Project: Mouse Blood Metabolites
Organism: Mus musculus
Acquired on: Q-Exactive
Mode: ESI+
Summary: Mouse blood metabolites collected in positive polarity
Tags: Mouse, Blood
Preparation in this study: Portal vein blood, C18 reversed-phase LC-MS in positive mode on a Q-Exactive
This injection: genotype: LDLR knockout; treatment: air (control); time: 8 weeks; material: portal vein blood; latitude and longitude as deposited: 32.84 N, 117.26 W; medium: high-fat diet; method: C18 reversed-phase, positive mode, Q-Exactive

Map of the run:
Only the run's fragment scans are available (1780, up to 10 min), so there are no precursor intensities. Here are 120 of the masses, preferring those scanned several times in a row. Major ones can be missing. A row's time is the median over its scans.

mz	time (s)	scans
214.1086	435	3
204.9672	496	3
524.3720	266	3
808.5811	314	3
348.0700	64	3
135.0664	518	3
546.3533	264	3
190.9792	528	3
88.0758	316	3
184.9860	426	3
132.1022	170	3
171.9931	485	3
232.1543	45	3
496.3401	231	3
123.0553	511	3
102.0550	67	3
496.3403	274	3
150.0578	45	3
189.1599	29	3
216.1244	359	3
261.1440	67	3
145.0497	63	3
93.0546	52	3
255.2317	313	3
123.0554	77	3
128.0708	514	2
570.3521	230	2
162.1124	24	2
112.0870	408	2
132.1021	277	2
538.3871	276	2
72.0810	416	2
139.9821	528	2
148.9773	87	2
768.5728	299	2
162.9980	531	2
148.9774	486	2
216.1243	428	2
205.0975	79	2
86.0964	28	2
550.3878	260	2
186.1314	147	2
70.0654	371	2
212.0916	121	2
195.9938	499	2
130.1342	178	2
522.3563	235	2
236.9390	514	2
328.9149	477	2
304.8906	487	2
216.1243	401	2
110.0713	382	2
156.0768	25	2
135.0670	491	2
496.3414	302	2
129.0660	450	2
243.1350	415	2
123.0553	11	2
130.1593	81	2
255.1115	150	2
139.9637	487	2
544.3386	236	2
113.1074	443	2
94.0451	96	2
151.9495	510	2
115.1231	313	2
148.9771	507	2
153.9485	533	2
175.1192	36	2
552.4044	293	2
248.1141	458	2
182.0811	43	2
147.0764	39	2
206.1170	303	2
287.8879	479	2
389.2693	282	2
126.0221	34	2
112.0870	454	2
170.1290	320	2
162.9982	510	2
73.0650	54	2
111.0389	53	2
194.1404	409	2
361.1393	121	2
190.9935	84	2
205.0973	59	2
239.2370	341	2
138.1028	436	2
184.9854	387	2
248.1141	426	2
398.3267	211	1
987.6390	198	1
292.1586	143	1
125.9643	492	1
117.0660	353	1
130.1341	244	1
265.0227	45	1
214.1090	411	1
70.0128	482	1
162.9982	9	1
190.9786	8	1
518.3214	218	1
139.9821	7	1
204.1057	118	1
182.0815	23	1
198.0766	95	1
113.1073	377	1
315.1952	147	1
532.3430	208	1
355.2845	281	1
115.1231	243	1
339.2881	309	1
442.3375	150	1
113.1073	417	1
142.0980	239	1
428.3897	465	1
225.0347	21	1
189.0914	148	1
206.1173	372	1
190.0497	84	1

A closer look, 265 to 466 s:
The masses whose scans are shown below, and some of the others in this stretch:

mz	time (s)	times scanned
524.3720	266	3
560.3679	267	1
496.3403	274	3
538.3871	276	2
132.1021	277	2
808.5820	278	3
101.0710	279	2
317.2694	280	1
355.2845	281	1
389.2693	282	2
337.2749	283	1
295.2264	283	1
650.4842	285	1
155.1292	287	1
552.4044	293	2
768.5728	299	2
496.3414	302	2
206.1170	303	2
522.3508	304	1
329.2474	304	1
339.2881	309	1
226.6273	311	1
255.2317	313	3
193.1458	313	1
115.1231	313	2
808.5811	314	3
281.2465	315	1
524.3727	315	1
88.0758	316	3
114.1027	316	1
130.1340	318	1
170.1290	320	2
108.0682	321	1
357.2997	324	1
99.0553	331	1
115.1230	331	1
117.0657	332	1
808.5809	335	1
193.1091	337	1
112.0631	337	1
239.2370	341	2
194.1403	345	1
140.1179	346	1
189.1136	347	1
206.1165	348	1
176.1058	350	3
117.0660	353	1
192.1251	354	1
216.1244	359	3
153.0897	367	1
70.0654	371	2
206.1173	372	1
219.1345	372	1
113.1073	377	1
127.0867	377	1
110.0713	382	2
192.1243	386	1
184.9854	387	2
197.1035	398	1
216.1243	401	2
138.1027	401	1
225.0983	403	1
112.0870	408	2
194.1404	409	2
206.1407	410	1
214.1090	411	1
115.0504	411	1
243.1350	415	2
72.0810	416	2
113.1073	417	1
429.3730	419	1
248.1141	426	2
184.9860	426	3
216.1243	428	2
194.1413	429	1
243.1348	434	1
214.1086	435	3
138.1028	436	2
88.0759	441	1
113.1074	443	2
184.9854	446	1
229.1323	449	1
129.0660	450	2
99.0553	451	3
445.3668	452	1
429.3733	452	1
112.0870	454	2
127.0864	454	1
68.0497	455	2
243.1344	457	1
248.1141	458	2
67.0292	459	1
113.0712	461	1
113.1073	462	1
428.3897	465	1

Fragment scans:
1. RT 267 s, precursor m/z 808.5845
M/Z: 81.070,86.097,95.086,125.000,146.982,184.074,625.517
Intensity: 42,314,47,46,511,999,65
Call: Ion formula probably C44H84NNaO8P+. Confidence 0.52.
Annotated peaks:
- m/z 146.982 C2H5NaO4P+
- m/z 95.086 C7H11+
- m/z 86.097 C5H12N+
- m/z 81.070 C6H9+

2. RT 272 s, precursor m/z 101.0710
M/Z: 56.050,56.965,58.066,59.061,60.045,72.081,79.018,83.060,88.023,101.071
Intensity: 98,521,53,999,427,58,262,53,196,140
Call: The ion is C4H9N2O+. Confidence 0.92.
Annotated peaks:
- m/z 101.071 C4H9N2O+ precursor
- m/z 83.060 C4H7N2+ loss of H2O
- m/z 60.045 C2H6NO+ loss of C2H3N
- m/z 59.061 C2H7N2+ loss of C2H2O
- m/z 58.066 C3H8N+ loss of HNCO
- m/z 56.050 C3H6N+ loss of CH3NO

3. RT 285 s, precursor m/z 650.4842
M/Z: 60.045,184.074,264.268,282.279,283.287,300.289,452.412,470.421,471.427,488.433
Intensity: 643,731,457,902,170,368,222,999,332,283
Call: Neutral losses: C6H10O5 to 488.433, C6H12O6 to 470.421. By mass alone: 60.045 C2H6NO+.

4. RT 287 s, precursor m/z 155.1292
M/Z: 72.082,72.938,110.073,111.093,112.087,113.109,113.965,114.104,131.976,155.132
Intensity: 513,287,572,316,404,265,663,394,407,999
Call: By mass alone: 72.082 C4H10N+.

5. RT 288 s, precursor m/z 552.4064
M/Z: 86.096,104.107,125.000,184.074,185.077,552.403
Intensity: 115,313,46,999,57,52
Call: C28H59NO7P+; most likely C28H58NO7P as [M+H]+. No structure assigned. Confidence 0.98.
Annotated peaks:
- m/z 552.403 C28H59NO7P+ precursor
- m/z 184.074 C5H15NO4P+
- m/z 125.000 C2H6O4P+
- m/z 104.107 C5H14NO+
- m/z 86.096 C5H12N+

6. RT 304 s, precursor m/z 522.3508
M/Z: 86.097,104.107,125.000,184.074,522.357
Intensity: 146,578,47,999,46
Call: Tentative formulas, best first: C26H49N3NaO6+ 0.14. By mass alone: 104.107 C5H14NO+, 86.097 C5H12N+.

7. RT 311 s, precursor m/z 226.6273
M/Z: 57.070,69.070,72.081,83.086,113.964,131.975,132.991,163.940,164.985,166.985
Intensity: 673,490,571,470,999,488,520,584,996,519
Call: Not annotated.

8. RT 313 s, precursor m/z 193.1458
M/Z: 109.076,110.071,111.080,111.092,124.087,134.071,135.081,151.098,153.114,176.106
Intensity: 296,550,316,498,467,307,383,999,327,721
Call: Ion formula probably C10H17N4+. This spectrum alone may not be enough to confirm it. Confidence 0.84.
Annotated peaks:
- m/z 153.114 C7H13N4+ loss of C3H4
- m/z 151.098 C7H11N4+ loss of C3H6
- m/z 134.071 C7H8N3+ loss of C3H9N
- m/z 124.087 C6H10N3+ loss of C4H7N
- m/z 111.092 C6H11N2+ loss of C4H6N2
- m/z 110.071 C5H8N3+ loss of C5H9N
- m/z 109.076 C6H9N2+ loss of C4H8N2

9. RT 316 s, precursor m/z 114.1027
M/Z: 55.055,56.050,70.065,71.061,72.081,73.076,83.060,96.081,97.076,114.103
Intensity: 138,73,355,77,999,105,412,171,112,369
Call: C5H12N3+; most likely C5H11N3 as [M+H]+. No structure assigned. Confidence 0.89.
Annotated peaks:
- m/z 114.103 C5H12N3+ precursor
- m/z 97.076 C5H9N2+ loss of NH3
- m/z 83.060 C4H7N2+ loss of CH5N
- m/z 73.076 C3H9N2+ loss of C2H3N
- m/z 72.081 C4H10N+ loss of CH2N2
- m/z 71.061 C3H7N2+ loss of C2H5N
- m/z 70.065 C4H8N+ loss of CH4N2
- m/z 56.050 C3H6N+ loss of C2H6N2
- m/z 55.055 C4H7+ loss of CH5N3

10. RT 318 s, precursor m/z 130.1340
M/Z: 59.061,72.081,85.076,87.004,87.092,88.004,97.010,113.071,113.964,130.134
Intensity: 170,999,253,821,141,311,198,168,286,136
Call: C6H16N3+; most likely C6H15N3 as [M+H]+. No structure assigned.

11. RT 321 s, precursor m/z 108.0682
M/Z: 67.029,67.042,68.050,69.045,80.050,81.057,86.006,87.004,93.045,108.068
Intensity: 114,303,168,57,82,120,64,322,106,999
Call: Neutral losses: HCN to 81.057. By mass alone: 93.045 C5H5N2+, 80.050 C5H6N+, 69.045 C3H5N2+, 68.050 C4H6N+, 67.029 C3H3N2+.

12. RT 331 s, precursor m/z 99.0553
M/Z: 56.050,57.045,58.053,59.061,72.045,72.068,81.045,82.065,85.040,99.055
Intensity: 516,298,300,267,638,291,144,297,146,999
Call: C4H7N2O+; most likely C4H6N2O as [M+H]+. No structure assigned. Confidence 0.90.
Annotated peaks:
- m/z 99.055 C4H7N2O+ precursor
- m/z 85.040 C3H5N2O+ loss of CH2
- m/z 81.045 C4H5N2+ loss of H2O
- m/z 72.045 C3H6NO+ loss of HCN
- m/z 57.045 C2H5N2+ loss of C2H2O
- m/z 56.050 C3H6N+ loss of HNCO

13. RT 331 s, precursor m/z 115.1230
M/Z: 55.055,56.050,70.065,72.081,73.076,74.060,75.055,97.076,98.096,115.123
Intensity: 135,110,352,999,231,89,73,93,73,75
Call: C6H15N2+; most likely C6H14N2 as [M+H]+. No structure assigned. Confidence 0.89.
Annotated peaks:
- m/z 115.123 C6H15N2+ precursor
- m/z 98.096 C6H12N+ loss of NH3
- m/z 73.076 C3H9N2+ loss of C3H6
- m/z 72.081 C4H10N+ loss of C2H5N
- m/z 70.065 C4H8N+ loss of C2H7N
- m/z 56.050 C3H6N+ loss of C3H9N
- m/z 55.055 C4H7+ loss of C2H8N2

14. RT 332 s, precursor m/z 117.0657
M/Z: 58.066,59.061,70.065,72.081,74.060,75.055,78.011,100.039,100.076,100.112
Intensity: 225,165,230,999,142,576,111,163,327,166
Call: C4H9N2O2+; most likely C4H8N2O2 as [M+H]+. No structure assigned.

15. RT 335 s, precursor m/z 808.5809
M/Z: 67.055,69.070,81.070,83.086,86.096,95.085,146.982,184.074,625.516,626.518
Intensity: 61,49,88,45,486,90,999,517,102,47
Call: C44H84NNaO8P+; most likely C44H84NO8P as [M+Na]+. No structure assigned. Confidence 0.74.
Annotated peaks:
- m/z 146.982 C2H5NaO4P+
- m/z 95.085 C7H11+
- m/z 86.096 C5H12N+
- m/z 83.086 C6H11+
- m/z 81.070 C6H9+
- m/z 69.070 C5H9+
- m/z 67.055 C5H7+

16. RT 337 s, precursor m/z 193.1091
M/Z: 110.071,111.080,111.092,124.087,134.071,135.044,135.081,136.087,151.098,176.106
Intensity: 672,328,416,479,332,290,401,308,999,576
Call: Ion formula probably C9H13N4O+. Another ion of the same compound would help confirm this. Confidence 0.70.
Annotated peaks:
- m/z 176.106 C9H12N4+•
- m/z 151.098 C7H11N4+ loss of C2H2O
- m/z 136.087 C7H10N3+ loss of C2H3NO
- m/z 134.071 C7H8N3+ loss of C2H5NO
- m/z 124.087 C6H10N3+ loss of C3H3NO
- m/z 111.092 C6H11N2+ loss of C3H2N2O
- m/z 111.080 C7H11O+ loss of C2H2N4
- m/z 110.071 C5H8N3+ loss of C4H5NO

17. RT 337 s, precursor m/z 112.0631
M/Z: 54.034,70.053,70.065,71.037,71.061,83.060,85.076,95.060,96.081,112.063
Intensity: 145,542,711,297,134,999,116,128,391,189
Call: Neutral losses: C2H2O to 70.053. By mass alone: 95.060 C5H7N2+, 83.060 C4H7N2+, 71.061 C3H7N2+, 70.065 C4H8N+, 54.034 C3H4N+.

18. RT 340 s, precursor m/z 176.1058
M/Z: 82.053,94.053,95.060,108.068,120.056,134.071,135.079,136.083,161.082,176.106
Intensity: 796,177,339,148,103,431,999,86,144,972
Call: Ion formula probably C11H14NO+. Another ion of the same compound would help confirm this.

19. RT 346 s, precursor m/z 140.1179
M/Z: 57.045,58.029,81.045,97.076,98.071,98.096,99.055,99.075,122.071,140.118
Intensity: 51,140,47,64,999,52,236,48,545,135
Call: C7H14N3+; most likely C7H13N3 as [M+H]+. No structure assigned. Confidence 0.86.
Annotated peaks:
- m/z 140.118 C7H14N3+ precursor
- m/z 98.096 C6H12N+ loss of CH2N2
- m/z 98.071 C4H8N3+ loss of C3H6
- m/z 97.076 C5H9N2+ loss of C2H5N
- m/z 81.045 C4H5N2+ loss of C3H9N
- m/z 57.045 C2H5N2+ loss of C5H9N

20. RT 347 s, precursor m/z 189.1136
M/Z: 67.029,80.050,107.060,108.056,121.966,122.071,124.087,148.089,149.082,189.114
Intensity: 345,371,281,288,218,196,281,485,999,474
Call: Ion formula probably C10H13N4+. This spectrum alone may not be enough to confirm it. Confidence 0.70.
Annotated peaks:
- m/z 189.114 C10H13N4+ precursor
- m/z 149.082 C7H9N4+ loss of C3H4
- m/z 124.087 C6H10N3+ loss of C4H3N
- m/z 122.071 C6H8N3+ loss of C4H5N
- m/z 108.056 C5H6N3+ loss of C5H7N
- m/z 107.060 C6H7N2+ loss of C4H6N2
- m/z 80.050 C5H6N+ loss of C5H7N3
- m/z 67.029 C3H3N2+ loss of C7H10N2

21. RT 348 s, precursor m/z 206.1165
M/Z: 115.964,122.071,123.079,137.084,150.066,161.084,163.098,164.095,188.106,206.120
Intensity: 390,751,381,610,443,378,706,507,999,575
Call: Neutral losses: H2O to 188.106.

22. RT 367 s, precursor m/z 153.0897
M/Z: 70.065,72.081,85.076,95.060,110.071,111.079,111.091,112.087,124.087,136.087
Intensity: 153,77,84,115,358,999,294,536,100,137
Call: Neutral losses: C2H2O to 111.079. By mass alone: 111.091 C6H11N2+, 95.060 C5H7N2+, 85.076 C4H9N2+, 72.081 C4H10N+.

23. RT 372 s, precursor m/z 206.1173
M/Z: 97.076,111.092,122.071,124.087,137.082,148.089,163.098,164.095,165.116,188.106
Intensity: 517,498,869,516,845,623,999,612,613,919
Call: Ion formula probably C12H16NO2+. This spectrum alone may not be enough to confirm it.

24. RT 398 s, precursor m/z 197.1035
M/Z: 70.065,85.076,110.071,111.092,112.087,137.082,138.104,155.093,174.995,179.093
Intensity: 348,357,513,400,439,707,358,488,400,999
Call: Ion formula probably C8H13N4O2+. Confidence 0.72.
Annotated peaks:
- m/z 179.093 C8H11N4O+ loss of H2O
- m/z 155.093 C6H11N4O+ loss of C2H2O
- m/z 137.082 C6H9N4+ loss of C2H4O2
- m/z 112.087 C5H10N3+ loss of C3H3NO2
- m/z 111.092 C6H11N2+ loss of C2H2N2O2
- m/z 110.071 C5H8N3+ loss of C3H5NO2
- m/z 85.076 C4H9N2+ loss of C4H4N2O2
- m/z 70.065 C4H8N+ loss of C4H5N3O2

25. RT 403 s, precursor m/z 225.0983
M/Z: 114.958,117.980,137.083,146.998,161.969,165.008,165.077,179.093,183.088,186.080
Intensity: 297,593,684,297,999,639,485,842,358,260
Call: The ion is C9H13N4O3+. A better scan would help confirm this. Some main peaks are unassigned, so the spectrum may be mixed.

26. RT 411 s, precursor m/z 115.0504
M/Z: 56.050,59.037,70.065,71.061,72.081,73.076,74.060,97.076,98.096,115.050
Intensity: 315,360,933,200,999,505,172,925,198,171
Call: Ion formula probably C4H7N2O2+. This spectrum alone may not be enough to confirm it. Some main peaks are unassigned, so the spectrum may be mixed.

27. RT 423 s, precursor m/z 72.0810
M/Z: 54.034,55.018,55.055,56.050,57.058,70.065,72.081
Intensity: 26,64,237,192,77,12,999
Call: C4H10N+; most likely C4H9N as [M+H]+. No structure assigned. Confidence 0.91.
Ranked candidates for C4H9N [M+H]+:
- 0.43 Pyrrolidine, C1CCNC1
- 0.08 3-Buten-1-amine, C=CCCN
- 0.03 cyclopropyl(methanidyl)azanium, [CH2-][NH2+]C1CC1
- 0.46 not listed
Annotated peaks:
- m/z 72.081 C4H10N+ precursor
- m/z 56.050 C3H6N+ loss of CH4
- m/z 55.055 C4H7+ loss of NH3

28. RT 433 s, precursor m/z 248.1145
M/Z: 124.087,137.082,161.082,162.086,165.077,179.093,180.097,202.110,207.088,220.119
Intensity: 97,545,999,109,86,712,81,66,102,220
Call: Ion formula probably C11H14N5O2+. Confidence 0.61.
Annotated peaks:
- m/z 220.119 C10H14N5O+ loss of CO
- m/z 207.088 C9H11N4O2+ loss of C2H3N
- m/z 202.110 C10H12N5+ loss of CH2O2
- m/z 179.093 C8H11N4O+ loss of C3H3NO
- m/z 165.077 C7H9N4O+ loss of C4H5NO
- m/z 161.082 C8H9N4+ loss of C3H5NO2
- m/z 137.082 C6H9N4+ loss of C5H5NO2
- m/z 124.087 C6H10N3+ loss of C5H4N2O2

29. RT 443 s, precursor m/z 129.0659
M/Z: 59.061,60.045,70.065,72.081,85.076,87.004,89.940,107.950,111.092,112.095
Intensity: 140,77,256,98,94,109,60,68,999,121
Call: Ion formula probably C5H9N2O2+. Some main peaks are unassigned, so the spectrum may be mixed.

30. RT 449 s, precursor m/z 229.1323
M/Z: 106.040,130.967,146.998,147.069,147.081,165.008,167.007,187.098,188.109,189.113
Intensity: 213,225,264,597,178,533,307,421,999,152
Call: Not annotated.

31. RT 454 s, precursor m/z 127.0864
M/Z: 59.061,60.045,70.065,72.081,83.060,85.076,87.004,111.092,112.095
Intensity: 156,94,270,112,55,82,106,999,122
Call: The ion is C6H11N2O+.

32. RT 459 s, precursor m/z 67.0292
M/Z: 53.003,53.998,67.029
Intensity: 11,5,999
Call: Ion formula probably C3H3N2+. Possibly formed in the source.

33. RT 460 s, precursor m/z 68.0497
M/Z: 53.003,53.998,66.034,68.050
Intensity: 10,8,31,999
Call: Ion formula probably C4H6N+.

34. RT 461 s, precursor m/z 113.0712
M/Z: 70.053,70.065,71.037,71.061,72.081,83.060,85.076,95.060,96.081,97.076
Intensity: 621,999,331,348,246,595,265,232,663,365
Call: C5H9N2O+; most likely C5H8N2O as [M+H]+. No structure assigned. Confidence 0.75.
Annotated peaks:
- m/z 95.060 C5H7N2+ loss of H2O
- m/z 85.076 C4H9N2+ loss of CO
- m/z 83.060 C4H7N2+ loss of CH2O
- m/z 71.061 C3H7N2+ loss of C2H2O
- m/z 70.065 C4H8N+ loss of HNCO

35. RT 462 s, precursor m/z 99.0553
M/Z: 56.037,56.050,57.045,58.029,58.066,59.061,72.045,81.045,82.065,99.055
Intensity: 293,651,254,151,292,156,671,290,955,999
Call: C4H7N2O+; most likely C4H6N2O as [M+H]+. No structure assigned. Confidence 0.90.
Annotated peaks:
- m/z 99.055 C4H7N2O+ precursor
- m/z 81.045 C4H5N2+ loss of H2O
- m/z 72.045 C3H6NO+ loss of HCN
- m/z 58.029 C2H4NO+ loss of C2H3N
- m/z 57.045 C2H5N2+ loss of C2H2O
- m/z 56.050 C3H6N+ loss of HNCO

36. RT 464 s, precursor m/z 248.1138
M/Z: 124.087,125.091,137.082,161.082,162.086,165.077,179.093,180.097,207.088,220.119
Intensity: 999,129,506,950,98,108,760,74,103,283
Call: Ion formula probably C11H14N5O2+. Confidence 0.61.
Annotated peaks:
- m/z 220.119 C10H14N5O+ loss of CO
- m/z 207.088 C9H11N4O2+ loss of C2H3N
- m/z 179.093 C8H11N4O+ loss of C3H3NO
- m/z 165.077 C7H9N4O+ loss of C4H5NO
- m/z 161.082 C8H9N4+ loss of C3H5NO2
- m/z 137.082 C6H9N4+ loss of C5H5NO2
- m/z 124.087 C6H10N3+ loss of C5H4N2O2

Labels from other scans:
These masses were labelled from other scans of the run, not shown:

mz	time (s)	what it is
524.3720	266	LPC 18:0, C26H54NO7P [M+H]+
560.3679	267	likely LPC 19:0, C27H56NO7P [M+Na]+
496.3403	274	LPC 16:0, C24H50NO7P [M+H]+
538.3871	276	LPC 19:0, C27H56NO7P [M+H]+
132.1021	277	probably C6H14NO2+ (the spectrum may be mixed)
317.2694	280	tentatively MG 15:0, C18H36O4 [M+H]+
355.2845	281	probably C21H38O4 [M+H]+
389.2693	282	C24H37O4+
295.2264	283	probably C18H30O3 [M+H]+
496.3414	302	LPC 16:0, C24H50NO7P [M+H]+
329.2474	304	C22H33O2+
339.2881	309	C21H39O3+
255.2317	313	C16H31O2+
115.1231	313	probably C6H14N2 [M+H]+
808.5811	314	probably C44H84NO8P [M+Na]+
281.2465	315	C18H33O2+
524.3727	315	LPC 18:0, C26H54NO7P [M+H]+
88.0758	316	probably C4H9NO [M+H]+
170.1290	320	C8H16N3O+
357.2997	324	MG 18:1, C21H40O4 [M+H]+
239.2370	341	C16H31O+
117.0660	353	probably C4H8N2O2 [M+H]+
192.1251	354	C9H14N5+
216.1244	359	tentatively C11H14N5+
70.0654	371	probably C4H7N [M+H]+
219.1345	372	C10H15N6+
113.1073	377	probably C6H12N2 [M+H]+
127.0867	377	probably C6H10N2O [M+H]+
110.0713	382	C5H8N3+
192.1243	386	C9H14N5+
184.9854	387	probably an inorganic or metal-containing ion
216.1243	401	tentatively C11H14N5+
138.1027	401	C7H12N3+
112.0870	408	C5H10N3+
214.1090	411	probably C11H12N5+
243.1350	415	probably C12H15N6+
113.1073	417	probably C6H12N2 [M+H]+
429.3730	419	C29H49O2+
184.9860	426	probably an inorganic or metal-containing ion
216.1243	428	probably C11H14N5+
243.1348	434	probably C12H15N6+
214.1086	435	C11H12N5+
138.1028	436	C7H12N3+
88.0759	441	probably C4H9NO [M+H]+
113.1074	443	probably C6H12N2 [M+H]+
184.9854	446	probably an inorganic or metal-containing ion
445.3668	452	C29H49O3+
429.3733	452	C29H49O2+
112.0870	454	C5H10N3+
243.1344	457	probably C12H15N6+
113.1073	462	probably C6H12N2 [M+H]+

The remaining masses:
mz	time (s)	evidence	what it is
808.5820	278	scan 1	tentatively C44H84NNaO8P+
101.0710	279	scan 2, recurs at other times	C4H9N2O+ (perhaps background, or a peak's tail)
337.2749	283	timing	probably [M+H-H2O]+ of the molecule that gives 355.2845 (C21H38O4)
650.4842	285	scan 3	unknown
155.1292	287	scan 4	unknown
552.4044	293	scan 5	probably C28H58NO7P [M+H]+
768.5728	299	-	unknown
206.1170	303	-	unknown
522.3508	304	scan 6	unknown
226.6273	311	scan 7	unknown
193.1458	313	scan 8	tentatively C10H17N4+
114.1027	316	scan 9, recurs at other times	probably C5H11N3 [M+H]+ (perhaps background, or a peak's tail)
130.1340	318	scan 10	probably C6H15N3 [M+H]+
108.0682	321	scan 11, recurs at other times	unknown (perhaps background, or a peak's tail)
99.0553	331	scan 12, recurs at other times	probably C4H6N2O [M+H]+ (perhaps background, or a peak's tail)
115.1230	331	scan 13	probably C6H14N2 [M+H]+
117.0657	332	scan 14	probably C4H8N2O2 [M+H]+
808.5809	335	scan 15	probably C44H84NO8P [M+Na]+
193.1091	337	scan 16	tentatively C9H13N4O+
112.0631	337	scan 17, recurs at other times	unknown (perhaps background, or a peak's tail)
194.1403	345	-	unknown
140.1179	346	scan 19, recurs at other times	probably C7H13N3 [M+H]+ (perhaps background, or a peak's tail)
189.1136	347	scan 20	tentatively C10H13N4+
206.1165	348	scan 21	unknown
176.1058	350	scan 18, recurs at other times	tentatively C11H14NO+ (perhaps background, or a peak's tail)
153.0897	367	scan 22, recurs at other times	unknown (perhaps background, or a peak's tail)
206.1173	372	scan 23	tentatively C12H16NO2+
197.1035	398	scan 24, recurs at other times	tentatively C8H13N4O2+ (perhaps background, or a peak's tail)
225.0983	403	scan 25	probably C9H13N4O3+ (the spectrum may be mixed)
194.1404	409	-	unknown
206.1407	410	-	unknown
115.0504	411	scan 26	tentatively C4H7N2O2+ (the spectrum may be mixed)
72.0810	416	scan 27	probably C4H9N [M+H]+
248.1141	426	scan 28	tentatively C11H14N5O2+
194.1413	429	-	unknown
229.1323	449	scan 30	unknown
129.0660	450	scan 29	tentatively C5H9N2O2+ (the spectrum may be mixed)
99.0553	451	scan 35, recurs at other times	probably C4H6N2O [M+H]+ (perhaps background, or a peak's tail)
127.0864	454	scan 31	probably C6H11N2O+
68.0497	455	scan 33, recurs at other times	tentatively C4H6N+ (perhaps background, or a peak's tail)
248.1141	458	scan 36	tentatively C11H14N5O2+
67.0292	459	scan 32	tentatively C3H3N2+
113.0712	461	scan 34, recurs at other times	probably C5H8N2O [M+H]+ (perhaps background, or a peak's tail)
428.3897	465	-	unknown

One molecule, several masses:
- At 281 s, 2 masses probably come from one molecule, C21H38O4: 355.2845 [M+H]+ and 337.2749 [M+H-H2O]+.